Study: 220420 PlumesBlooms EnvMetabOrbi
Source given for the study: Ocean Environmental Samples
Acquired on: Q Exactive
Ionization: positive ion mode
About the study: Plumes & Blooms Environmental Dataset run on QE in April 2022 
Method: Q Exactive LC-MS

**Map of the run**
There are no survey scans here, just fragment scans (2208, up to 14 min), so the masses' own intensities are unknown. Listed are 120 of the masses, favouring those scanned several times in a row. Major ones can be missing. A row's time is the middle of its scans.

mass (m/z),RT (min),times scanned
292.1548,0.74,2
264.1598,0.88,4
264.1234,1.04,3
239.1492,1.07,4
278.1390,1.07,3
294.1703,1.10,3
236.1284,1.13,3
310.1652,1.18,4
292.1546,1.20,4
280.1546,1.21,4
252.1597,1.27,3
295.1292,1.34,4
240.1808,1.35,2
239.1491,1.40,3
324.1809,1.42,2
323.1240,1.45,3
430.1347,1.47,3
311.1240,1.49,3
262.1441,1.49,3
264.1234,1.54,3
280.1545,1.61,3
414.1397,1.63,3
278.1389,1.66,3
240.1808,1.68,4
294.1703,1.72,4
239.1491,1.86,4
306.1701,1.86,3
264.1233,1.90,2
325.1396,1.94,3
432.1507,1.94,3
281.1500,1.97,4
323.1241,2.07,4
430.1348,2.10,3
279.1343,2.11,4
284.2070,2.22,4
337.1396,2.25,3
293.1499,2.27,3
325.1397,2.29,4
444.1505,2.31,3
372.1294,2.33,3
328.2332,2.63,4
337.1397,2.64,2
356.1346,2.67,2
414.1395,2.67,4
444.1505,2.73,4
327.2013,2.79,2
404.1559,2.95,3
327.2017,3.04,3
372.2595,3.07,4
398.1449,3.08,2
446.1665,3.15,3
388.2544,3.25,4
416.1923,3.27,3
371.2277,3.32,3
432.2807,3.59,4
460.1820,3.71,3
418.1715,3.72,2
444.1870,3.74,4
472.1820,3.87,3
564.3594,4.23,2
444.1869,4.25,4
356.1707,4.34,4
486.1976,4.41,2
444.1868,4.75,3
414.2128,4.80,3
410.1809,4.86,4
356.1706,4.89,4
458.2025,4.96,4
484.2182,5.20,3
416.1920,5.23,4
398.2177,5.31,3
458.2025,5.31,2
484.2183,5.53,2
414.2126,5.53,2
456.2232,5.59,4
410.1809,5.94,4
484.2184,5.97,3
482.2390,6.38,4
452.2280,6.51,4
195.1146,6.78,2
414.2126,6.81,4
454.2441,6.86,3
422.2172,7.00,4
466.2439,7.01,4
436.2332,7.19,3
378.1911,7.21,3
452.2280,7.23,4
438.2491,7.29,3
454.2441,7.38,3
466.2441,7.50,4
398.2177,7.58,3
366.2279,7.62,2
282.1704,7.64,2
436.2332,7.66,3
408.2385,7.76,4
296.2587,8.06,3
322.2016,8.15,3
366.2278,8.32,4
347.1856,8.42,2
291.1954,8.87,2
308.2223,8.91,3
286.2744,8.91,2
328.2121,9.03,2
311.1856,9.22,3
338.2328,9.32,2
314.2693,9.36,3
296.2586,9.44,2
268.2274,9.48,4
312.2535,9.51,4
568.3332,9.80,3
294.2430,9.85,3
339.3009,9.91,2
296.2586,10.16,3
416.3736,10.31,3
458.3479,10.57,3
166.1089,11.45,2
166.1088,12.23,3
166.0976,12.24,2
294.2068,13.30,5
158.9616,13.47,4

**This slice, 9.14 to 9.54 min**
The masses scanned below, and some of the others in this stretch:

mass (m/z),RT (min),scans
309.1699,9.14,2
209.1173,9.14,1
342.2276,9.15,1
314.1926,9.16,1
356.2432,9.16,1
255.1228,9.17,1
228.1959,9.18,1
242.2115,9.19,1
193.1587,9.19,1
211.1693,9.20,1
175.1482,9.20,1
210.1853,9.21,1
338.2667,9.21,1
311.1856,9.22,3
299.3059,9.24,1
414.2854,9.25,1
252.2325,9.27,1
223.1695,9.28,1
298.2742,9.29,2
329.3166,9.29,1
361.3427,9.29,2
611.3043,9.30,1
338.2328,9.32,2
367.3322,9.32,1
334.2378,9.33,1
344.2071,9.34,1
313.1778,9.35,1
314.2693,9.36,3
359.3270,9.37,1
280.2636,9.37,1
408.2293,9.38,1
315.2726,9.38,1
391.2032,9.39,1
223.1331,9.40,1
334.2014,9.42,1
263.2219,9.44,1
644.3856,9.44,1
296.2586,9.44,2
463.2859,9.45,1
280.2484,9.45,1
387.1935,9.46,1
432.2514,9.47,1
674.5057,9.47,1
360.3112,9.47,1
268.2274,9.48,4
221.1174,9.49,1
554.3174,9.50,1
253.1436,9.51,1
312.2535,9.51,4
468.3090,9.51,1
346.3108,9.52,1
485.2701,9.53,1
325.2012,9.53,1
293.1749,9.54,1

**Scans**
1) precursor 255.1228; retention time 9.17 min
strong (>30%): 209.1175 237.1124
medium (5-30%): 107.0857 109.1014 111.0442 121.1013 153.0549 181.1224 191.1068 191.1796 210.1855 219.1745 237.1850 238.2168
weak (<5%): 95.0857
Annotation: Composition C13H19O5+; not identified further. Confidence 1.00.
Peak assignments: 95.0857 C7H11+; 107.0857 C8H11+; 109.1014 C8H13+; 111.0442 C6H7O2+; 121.1013 C9H13+; 153.0549 C8H9O3+; 181.1224 C11H17O2+; 191.1068 C12H15O2+; 209.1175 C12H17O3+; 237.1124 C13H17O4+

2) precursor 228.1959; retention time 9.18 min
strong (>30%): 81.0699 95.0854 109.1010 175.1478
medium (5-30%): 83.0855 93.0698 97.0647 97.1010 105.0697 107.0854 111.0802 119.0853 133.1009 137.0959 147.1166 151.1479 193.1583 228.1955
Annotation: Composition C13H26NO2+; not identified further. Confidence 1.00. Likely class: Fatty Acyls.
Peak assignments: 81.0699 C6H9+; 83.0855 C6H11+; 93.0698 C7H9+; 95.0854 C7H11+; 97.0647 C6H9O+; 97.1010 C7H13+; 105.0697 C8H9+; 107.0854 C8H11+; 109.1010 C8H13+; 111.0802 C7H11O+; 119.0853 C9H11+; 133.1009 C10H13+; 147.1166 C11H15+; 151.1479 C11H19+; 175.1478 C13H19+; 193.1583 C13H21O+; 228.1955 C13H26NO2+ precursor

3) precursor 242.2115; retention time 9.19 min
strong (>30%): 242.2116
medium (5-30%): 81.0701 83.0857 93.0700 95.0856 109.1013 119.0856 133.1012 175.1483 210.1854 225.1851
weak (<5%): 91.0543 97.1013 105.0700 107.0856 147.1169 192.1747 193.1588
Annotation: Composition C14H28NO2+; not identified further. Confidence 1.00.
Peak assignments: 81.0701 C6H9+; 83.0857 C6H11+; 91.0543 C7H7+; 93.0700 C7H9+; 95.0856 C7H11+; 97.1013 C7H13+; 105.0700 C8H9+; 107.0856 C8H11+; 109.1013 C8H13+; 119.0856 C9H11+; 133.1012 C10H13+; 147.1169 C11H15+; 175.1483 C13H19+; 192.1747 C13H22N+; 193.1588 C13H21O+; 210.1854 C13H24NO+; 225.1851 C14H25O2+; 242.2116 C14H28NO2+ precursor

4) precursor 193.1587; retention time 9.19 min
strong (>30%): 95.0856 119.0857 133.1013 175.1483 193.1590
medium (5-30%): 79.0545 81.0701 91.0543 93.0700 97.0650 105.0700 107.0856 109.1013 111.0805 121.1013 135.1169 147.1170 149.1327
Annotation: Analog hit: FA 14:1 | [M+H-H2O]+ | delta -16.0313 | -CH4. (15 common, 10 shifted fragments) That gives C13H21O+. The formula is firmer than the structure.
Peak assignments: 79.0545 C6H7+; 81.0701 C6H9+; 91.0543 C7H7+; 93.0700 C7H9+; 95.0856 C7H11+; 97.0650 C6H9O+; 105.0700 C8H9+; 107.0856 C8H11+; 109.1013 C8H13+; 111.0805 C7H11O+; 119.0857 C9H11+; 121.1013 C9H13+; 133.1013 C10H13+; 135.1169 C10H15+; 147.1170 C11H15+; 149.1327 C11H17+; 175.1483 C13H19+; 193.1590 C13H21O+ precursor

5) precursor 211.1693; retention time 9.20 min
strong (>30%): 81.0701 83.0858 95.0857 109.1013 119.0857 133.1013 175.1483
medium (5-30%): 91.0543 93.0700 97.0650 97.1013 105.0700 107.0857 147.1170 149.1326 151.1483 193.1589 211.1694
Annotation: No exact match. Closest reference: 3-hydroxylauric acid, CCCCCCCCCC(O)CC(=O)O ([M+H-H2O]+ 199.1693), shifted by +12.0000 (+C). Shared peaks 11, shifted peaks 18. That gives C13H23O2+. The scaffold is a hypothesis.
Peak assignments: 81.0701 C6H9+; 83.0858 C6H11+; 91.0543 C7H7+; 93.0700 C7H9+; 95.0857 C7H11+; 97.0650 C6H9O+; 97.1013 C7H13+; 105.0700 C8H9+; 107.0857 C8H11+; 109.1013 C8H13+; 133.1013 C10H13+; 147.1170 C11H15+; 149.1326 C11H17+; 151.1483 C11H19+; 175.1483 C13H19+; 193.1589 C13H21O+; 211.1694 C13H23O2+ precursor

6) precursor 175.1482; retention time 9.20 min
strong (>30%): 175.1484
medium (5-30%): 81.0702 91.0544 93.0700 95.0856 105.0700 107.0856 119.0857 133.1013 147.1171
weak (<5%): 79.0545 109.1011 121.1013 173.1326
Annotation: Composition C13H19+; not identified further. Confidence 1.00.
Peak assignments: 79.0545 C6H7+; 81.0702 C6H9+; 91.0544 C7H7+; 93.0700 C7H9+; 95.0856 C7H11+; 105.0700 C8H9+; 107.0856 C8H11+; 109.1011 C8H13+; 119.0857 C9H11+; 121.1013 C9H13+; 133.1013 C10H13+; 147.1171 C11H15+; 175.1484 C13H19+ precursor

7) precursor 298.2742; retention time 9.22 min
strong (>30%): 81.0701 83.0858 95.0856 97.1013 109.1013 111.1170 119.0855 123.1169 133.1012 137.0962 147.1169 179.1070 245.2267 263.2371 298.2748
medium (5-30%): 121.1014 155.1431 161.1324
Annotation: Composition C18H36NO2+; not identified further. Confidence 1.00. Likely class: Fatty Acyls.
Peak assignments: 81.0701 C6H9+; 83.0858 C6H11+; 95.0856 C7H11+; 97.1013 C7H13+; 109.1013 C8H13+; 111.1170 C8H15+; 119.0855 C9H11+; 121.1014 C9H13+; 123.1169 C9H15+; 133.1012 C10H13+; 137.0962 C9H13O+; 147.1169 C11H15+; 155.1431 C10H19O+; 161.1324 C12H17+; 245.2267 C18H29+; 263.2371 C18H31O+; 298.2748 C18H36NO2+ precursor

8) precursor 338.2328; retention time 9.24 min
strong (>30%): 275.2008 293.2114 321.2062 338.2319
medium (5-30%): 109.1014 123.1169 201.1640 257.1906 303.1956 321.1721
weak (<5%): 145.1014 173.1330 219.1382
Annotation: Ion C19H32NO4+, likely [M+NH4]+ of C19H28O4; structure open. Confidence 0.98.
Peak assignments: 109.1014 C8H13+; 123.1169 C9H15+; 145.1014 C11H13+; 173.1330 C13H17+; 201.1640 C15H21+; 219.1382 C14H19O2+; 257.1906 C18H25O+; 275.2008 C18H27O2+; 293.2114 C18H29O3+; 303.1956 C19H27O3+; 321.2062 C19H29O4+; 338.2319 C19H32NO4+ precursor

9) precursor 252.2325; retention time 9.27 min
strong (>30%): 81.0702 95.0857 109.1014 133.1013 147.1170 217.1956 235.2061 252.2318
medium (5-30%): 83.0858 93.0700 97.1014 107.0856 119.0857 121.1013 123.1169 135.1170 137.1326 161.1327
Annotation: Tentatively the lipid FA 16:2 amide (C16H29NO, [M+H]+). Confidence 0.53.
Peak assignments: 81.0702 C6H9+; 83.0858 C6H11+; 93.0700 C7H9+; 95.0857 C7H11+; 97.1014 C7H13+; 107.0856 C8H11+; 109.1014 C8H13+; 119.0857 C9H11+; 121.1013 C9H13+; 123.1169 C9H15+; 133.1013 C10H13+; 135.1170 C10H15+; 137.1326 C10H17+; 217.1956 C16H25+; 235.2061 C16H27O+; 252.2318 C16H30NO+ precursor

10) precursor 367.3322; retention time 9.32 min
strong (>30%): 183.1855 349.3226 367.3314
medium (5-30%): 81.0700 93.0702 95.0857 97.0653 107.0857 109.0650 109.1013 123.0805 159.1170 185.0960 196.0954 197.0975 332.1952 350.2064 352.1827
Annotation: Ion formula probably C22H43N2O2+. Confidence 0.54.
Peak assignments: 81.0700 C6H9+; 93.0702 C7H9+; 95.0857 C7H11+; 97.0653 C6H9O+; 107.0857 C8H11+; 109.0650 C7H9O+; 109.1013 C8H13+; 123.0805 C8H11O+; 159.1170 C12H15+; 183.1855 C11H23N2+; 349.3226 C22H41N2O+; 367.3314 C22H43N2O2+ precursor

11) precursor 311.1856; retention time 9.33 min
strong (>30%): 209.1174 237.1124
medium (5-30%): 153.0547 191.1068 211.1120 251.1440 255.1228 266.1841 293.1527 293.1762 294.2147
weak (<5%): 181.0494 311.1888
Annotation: Ion formula probably C17H27O5+. Confidence 0.83.
Peak assignments: 153.0547 C8H9O3+; 181.0494 C9H9O4+; 191.1068 C12H15O2+; 209.1174 C12H17O3+; 211.1120 C15H15O+; 237.1124 C13H17O4+; 255.1228 C13H19O5+; 311.1888 C17H27O5+ precursor

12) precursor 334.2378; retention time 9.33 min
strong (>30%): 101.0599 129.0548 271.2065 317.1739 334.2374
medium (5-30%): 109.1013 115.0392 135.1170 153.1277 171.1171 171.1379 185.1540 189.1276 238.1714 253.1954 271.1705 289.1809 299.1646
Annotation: Ion C20H32NO3+, likely [M+NH4]+ of C20H28O3; structure open. Confidence 0.77.
Peak assignments: 101.0599 C5H9O2+; 109.1013 C8H13+; 115.0392 C5H7O3+; 129.0548 C6H9O3+; 135.1170 C10H15+; 153.1277 C10H17O+; 171.1171 C13H15+; 171.1379 C10H19O2+; 185.1540 C11H21O2+; 189.1276 C13H17O+; 238.1714 C18H22+•; 253.1954 C19H25+; 271.1705 C18H23O2+; 271.2065 C19H27O+; 289.1809 C18H25O3+; 334.2374 C20H32NO3+ precursor

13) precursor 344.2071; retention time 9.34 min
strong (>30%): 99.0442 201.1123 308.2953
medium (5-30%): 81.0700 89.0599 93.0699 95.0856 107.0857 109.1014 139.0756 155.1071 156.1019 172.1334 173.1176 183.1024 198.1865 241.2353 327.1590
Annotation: Composition C17H30NO6+; not identified further. This scan alone may not settle the call. Confidence 0.94.
Peak assignments: 81.0700 C6H9+; 89.0599 C4H9O2+; 93.0699 C7H9+; 95.0856 C7H11+; 99.0442 C5H7O2+; 107.0857 C8H11+; 109.1014 C8H13+; 139.0756 C8H11O2+; 155.1071 C9H15O2+; 156.1019 C8H14NO2+; 172.1334 C9H18NO2+; 173.1176 C9H17O3+; 183.1024 C10H15O3+; 198.1865 C12H24NO+; 201.1123 C10H17O4+

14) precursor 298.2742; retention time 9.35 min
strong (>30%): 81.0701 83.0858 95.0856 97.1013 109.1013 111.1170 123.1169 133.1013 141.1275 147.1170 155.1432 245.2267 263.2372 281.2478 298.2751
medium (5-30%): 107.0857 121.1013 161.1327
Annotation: Composition C18H36NO2+; not identified further. Confidence 1.00. Likely class: Fatty Acyls.
Peak assignments: 81.0701 C6H9+; 83.0858 C6H11+; 95.0856 C7H11+; 97.1013 C7H13+; 107.0857 C8H11+; 109.1013 C8H13+; 111.1170 C8H15+; 121.1013 C9H13+; 123.1169 C9H15+; 133.1013 C10H13+; 141.1275 C9H17O+; 147.1170 C11H15+; 155.1432 C10H19O+; 161.1327 C12H17+; 245.2267 C18H29+; 263.2372 C18H31O+; 281.2478 C18H33O2+; 298.2751 C18H36NO2+ precursor

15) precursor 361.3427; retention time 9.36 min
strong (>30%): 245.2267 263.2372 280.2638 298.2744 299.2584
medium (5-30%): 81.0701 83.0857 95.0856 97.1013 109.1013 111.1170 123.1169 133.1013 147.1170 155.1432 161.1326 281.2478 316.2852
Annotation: Ion formula probably C20H45N2O3+. This ion alone may not settle the call. Confidence 0.65.
Peak assignments: 81.0701 C6H9+; 83.0857 C6H11+; 95.0856 C7H11+; 97.1013 C7H13+; 109.1013 C8H13+; 111.1170 C8H15+; 123.1169 C9H15+; 133.1013 C10H13+; 147.1170 C11H15+; 155.1432 C10H19O+; 161.1326 C12H17+; 280.2638 C18H34NO+; 298.2744 C18H36NO2+; 316.2852 C18H38NO3+

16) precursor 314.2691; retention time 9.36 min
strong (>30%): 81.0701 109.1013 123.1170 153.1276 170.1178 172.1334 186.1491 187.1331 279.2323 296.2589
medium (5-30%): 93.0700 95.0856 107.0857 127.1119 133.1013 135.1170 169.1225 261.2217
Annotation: Composition C18H36NO3+; not identified further. Confidence 1.00.
Peak assignments: 81.0701 C6H9+; 93.0700 C7H9+; 95.0856 C7H11+; 107.0857 C8H11+; 109.1013 C8H13+; 123.1170 C9H15+; 127.1119 C8H15O+; 133.1013 C10H13+; 135.1170 C10H15+; 153.1276 C10H17O+; 169.1225 C10H17O2+; 170.1178 C9H16NO2+; 172.1334 C9H18NO2+; 186.1491 C10H20NO2+; 187.1331 C10H19O3+; 261.2217 C18H29O+; 279.2323 C18H31O2+; 296.2589 C18H34NO2+

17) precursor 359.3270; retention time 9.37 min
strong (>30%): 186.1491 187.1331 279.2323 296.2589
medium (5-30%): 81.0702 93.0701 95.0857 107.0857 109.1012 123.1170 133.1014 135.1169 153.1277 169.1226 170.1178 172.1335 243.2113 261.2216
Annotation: Ion formula probably C20H43N2O3+. The call may need more than this one scan. Confidence 0.63.
Peak assignments: 81.0702 C6H9+; 93.0701 C7H9+; 95.0857 C7H11+; 107.0857 C8H11+; 109.1012 C8H13+; 123.1170 C9H15+; 133.1014 C10H13+; 135.1169 C10H15+; 153.1277 C10H17O+; 169.1226 C10H17O2+; 170.1178 C9H16NO2+; 172.1335 C9H18NO2+; 186.1491 C10H20NO2+; 187.1331 C10H19O3+; 296.2589 C18H34NO2+

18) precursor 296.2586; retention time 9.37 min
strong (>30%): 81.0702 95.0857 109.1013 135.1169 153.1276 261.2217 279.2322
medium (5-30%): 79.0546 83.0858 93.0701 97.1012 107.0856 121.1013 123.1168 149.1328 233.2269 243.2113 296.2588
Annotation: Composition C18H34NO2+; not identified further. Confidence 1.00.
Peak assignments: 79.0546 C6H7+; 81.0702 C6H9+; 83.0858 C6H11+; 93.0701 C7H9+; 95.0857 C7H11+; 97.1012 C7H13+; 107.0856 C8H11+; 109.1013 C8H13+; 121.1013 C9H13+; 123.1168 C9H15+; 135.1169 C10H15+; 149.1328 C11H17+; 153.1276 C10H17O+; 233.2269 C17H29+; 243.2113 C18H27+; 261.2217 C18H29O+; 279.2322 C18H31O2+; 296.2588 C18H34NO2+ precursor

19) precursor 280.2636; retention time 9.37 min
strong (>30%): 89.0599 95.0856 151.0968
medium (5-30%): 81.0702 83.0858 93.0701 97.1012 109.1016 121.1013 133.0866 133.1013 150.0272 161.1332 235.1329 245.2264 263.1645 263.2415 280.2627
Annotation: Ion formula probably C18H34NO+. May be an in-source fragment. Some main peaks are unassigned, so the spectrum may be mixed.

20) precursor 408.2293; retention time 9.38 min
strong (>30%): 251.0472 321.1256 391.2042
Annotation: Ion C22H35NO4P+, likely [M+NH4]+ of C22H31O4P; structure open. Confidence 0.94.
Peak assignments: 251.0472 C12H12O4P+; 321.1256 C17H22O4P+; 391.2042 C22H32O4P+

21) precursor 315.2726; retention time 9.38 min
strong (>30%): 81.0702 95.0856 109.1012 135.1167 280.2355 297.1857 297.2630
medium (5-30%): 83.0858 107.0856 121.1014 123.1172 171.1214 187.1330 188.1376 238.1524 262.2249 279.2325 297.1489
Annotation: Ion formula probably C18H36NO3+. The selected precursor is its M+1 isotope peak.

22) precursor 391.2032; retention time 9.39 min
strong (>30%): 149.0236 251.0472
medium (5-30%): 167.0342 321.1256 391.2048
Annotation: Elutes with scan 20, and together they fit one molecule, C22H31O4P, as [M+NH4]+ there and [M+H]+ here. So this ion is probably C22H32O4P+.

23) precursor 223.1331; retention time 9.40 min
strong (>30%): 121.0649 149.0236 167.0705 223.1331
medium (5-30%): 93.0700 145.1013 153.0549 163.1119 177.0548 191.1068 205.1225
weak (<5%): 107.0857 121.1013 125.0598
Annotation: Composition C13H19O3+; not identified further. Confidence 1.00.
Peak assignments: 93.0700 C7H9+; 107.0857 C8H11+; 121.0649 C8H9O+; 121.1013 C9H13+; 125.0598 C7H9O2+; 145.1013 C11H13+; 153.0549 C8H9O3+; 163.1119 C11H15O+; 167.0705 C9H11O3+; 191.1068 C12H15O2+; 205.1225 C13H17O2+; 223.1331 C13H19O3+ precursor

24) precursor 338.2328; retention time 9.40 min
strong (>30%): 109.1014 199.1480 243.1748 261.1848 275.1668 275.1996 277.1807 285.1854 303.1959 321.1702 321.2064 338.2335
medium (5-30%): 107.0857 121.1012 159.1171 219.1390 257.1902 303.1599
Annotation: Ion C19H32NO4+, likely [M+NH4]+ of C19H28O4; structure open. Confidence 0.95.
Peak assignments: 107.0857 C8H11+; 109.1014 C8H13+; 121.1012 C9H13+; 159.1171 C12H15+; 219.1390 C14H19O2+; 243.1748 C17H23O+; 257.1902 C18H25O+; 261.1848 C17H25O2+; 277.1807 C17H25O3+; 285.1854 C19H25O2+; 303.1959 C19H27O3+; 321.2064 C19H29O4+; 338.2335 C19H32NO4+ precursor

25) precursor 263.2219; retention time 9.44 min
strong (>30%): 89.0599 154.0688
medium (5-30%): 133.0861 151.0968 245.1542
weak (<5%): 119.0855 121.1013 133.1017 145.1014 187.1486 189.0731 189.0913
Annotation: Ion C14H31O4+, likely [M+H]+ of C14H30O4; structure open. Confidence 0.95. Likely class: Organooxygen compounds.
Peak assignments: 119.0855 C9H11+; 121.1013 C9H13+; 133.1017 C10H13+; 151.0968 C6H15O4+
Structure candidates for C14H30O4 [M+H]+, most likely first: 2-[2-(2-octoxyethoxy)ethoxy]ethanol, CCCCCCCCOCCOCCOCCO (0.19); something else (0.81)

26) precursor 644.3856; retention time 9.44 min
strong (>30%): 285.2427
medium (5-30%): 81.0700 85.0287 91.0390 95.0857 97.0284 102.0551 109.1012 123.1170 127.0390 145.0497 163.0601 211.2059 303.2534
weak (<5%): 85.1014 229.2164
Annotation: Ion formula probably C29H58NO14+.
Peak assignments: 81.0700 C6H9+; 85.0287 C4H5O2+; 85.1014 C6H13+; 91.0390 C3H7O3+; 95.0857 C7H11+; 97.0284 C5H5O2+; 109.1012 C8H13+; 123.1170 C9H15+; 127.0390 C6H7O3+; 145.0497 C6H9O4+; 163.0601 C6H11O5+; 211.2059 C14H27O+; 229.2164 C14H29O2+; 285.2427 C17H33O3+; 303.2534 C17H35O4+

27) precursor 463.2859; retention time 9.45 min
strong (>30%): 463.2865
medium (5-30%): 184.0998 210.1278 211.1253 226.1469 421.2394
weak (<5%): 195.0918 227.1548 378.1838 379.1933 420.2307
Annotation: Losses from the precursor: C3H6 to 421.2394. Formula candidates: C31H35N4+ 0.44.

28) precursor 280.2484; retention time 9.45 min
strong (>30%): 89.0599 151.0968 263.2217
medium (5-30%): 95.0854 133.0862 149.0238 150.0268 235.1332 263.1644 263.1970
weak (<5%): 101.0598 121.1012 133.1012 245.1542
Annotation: Comes out with scan 25, and together they fit one molecule, C14H30O4, as [M+H]+ there and [M+NH4]+ here. Tentatively 2-[2-(2-octoxyethoxy)ethoxy]ethanol, CCCCCCCCOCCOCCOCCO or a related isomer (C14H30O4, [M+NH4]+). Confidence 0.52. Likely class: Organooxygen compounds.
Peak assignments: 95.0854 C7H11+; 101.0598 C5H9O2+; 121.1012 C9H13+; 133.1012 C10H13+; 151.0968 C6H15O4+; 263.2217 C14H31O4+
Structure candidates for C14H30O4 [M+NH4]+, most likely first: 2-[2-(2-octoxyethoxy)ethoxy]ethanol, CCCCCCCCOCCOCCOCCO (0.43); something else (0.57)

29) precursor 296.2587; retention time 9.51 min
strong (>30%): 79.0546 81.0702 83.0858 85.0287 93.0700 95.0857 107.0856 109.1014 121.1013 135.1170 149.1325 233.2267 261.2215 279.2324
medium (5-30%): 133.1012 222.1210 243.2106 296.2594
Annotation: Composition C18H34NO2+; not identified further. Confidence 1.00.
Peak assignments: 79.0546 C6H7+; 81.0702 C6H9+; 83.0858 C6H11+; 85.0287 C4H5O2+; 93.0700 C7H9+; 95.0857 C7H11+; 107.0856 C8H11+; 109.1014 C8H13+; 121.1013 C9H13+; 133.1012 C10H13+; 135.1170 C10H15+; 149.1325 C11H17+; 233.2267 C17H29+; 243.2106 C18H27+; 261.2215 C18H29O+; 279.2324 C18H31O2+; 296.2594 C18H34NO2+ precursor

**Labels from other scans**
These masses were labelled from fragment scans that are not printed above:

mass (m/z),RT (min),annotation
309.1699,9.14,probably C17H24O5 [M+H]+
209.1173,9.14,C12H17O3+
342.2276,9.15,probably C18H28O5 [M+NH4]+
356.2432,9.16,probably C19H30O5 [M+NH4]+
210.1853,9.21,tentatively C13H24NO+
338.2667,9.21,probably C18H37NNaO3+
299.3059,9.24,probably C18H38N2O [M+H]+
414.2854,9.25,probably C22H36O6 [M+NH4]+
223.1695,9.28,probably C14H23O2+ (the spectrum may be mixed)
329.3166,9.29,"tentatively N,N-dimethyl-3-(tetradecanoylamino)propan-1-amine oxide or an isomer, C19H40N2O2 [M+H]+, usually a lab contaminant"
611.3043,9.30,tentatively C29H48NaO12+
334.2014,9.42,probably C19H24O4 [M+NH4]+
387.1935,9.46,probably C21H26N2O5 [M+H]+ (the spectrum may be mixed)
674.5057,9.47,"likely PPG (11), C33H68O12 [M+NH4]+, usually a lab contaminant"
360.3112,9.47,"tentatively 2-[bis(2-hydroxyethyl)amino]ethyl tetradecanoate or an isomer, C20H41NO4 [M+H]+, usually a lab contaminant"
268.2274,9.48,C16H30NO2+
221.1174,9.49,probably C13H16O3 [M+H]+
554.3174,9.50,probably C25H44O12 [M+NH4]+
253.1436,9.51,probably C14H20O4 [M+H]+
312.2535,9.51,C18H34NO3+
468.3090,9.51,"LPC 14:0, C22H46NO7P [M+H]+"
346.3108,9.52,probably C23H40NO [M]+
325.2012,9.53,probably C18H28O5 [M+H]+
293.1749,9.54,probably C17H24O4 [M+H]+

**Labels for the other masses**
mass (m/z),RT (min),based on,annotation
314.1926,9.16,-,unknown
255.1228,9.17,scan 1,C13H19O5+
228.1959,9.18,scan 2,C13H26NO2+
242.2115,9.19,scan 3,C14H28NO2+
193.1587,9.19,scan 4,C13H21O+
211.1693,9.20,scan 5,C13H23O2+
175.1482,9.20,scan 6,C13H19+
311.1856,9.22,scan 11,tentatively C17H27O5+
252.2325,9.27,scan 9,"tentatively FA 16:2 amide, C16H29NO [M+H]+"
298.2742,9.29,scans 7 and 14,C18H36NO2+
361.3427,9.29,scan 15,tentatively C20H45N2O3+
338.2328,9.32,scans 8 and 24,probably C19H28O4 [M+NH4]+
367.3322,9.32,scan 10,tentatively C22H43N2O2+
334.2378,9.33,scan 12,probably C20H28O3 [M+NH4]+
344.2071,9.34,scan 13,probably C17H30NO6+
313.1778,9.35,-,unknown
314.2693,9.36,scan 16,C18H36NO3+
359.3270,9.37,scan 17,tentatively C20H43N2O3+
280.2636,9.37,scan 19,tentatively C18H34NO+ (the spectrum may be mixed)
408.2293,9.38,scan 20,probably C22H31O4P [M+NH4]+
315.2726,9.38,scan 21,perhaps an isotope peak of C18H36NO3+
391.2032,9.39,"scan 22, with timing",probably [M+H]+ of the molecule that gives 408.2293 (C22H31O4P)
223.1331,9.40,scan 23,C13H19O3+
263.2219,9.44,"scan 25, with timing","probably [M+H]+ of the molecule that gives 280.2484 (tentatively 2-[2-(2-octoxyethoxy)ethoxy]ethanol or an isomer), usually a lab contaminant"
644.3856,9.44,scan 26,tentatively C29H58NO14+
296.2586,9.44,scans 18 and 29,C18H34NO2+
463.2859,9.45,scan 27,unknown
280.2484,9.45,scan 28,"tentatively 2-[2-(2-octoxyethoxy)ethoxy]ethanol or an isomer, C14H30O4 [M+NH4]+, usually a lab contaminant"
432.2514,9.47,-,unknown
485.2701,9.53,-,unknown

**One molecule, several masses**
- At 9.38 min, 2 masses probably come from one molecule, C22H31O4P: 408.2293 [M+NH4]+ and 391.2032 [M+H]+.
- At 9.45 min, 2 masses probably come from one molecule, tentatively 2-[2-(2-octoxyethoxy)ethoxy]ethanol or an isomer (C14H30O4), usually a lab contaminant: 280.2484 [M+NH4]+ and 263.2219 [M+H]+.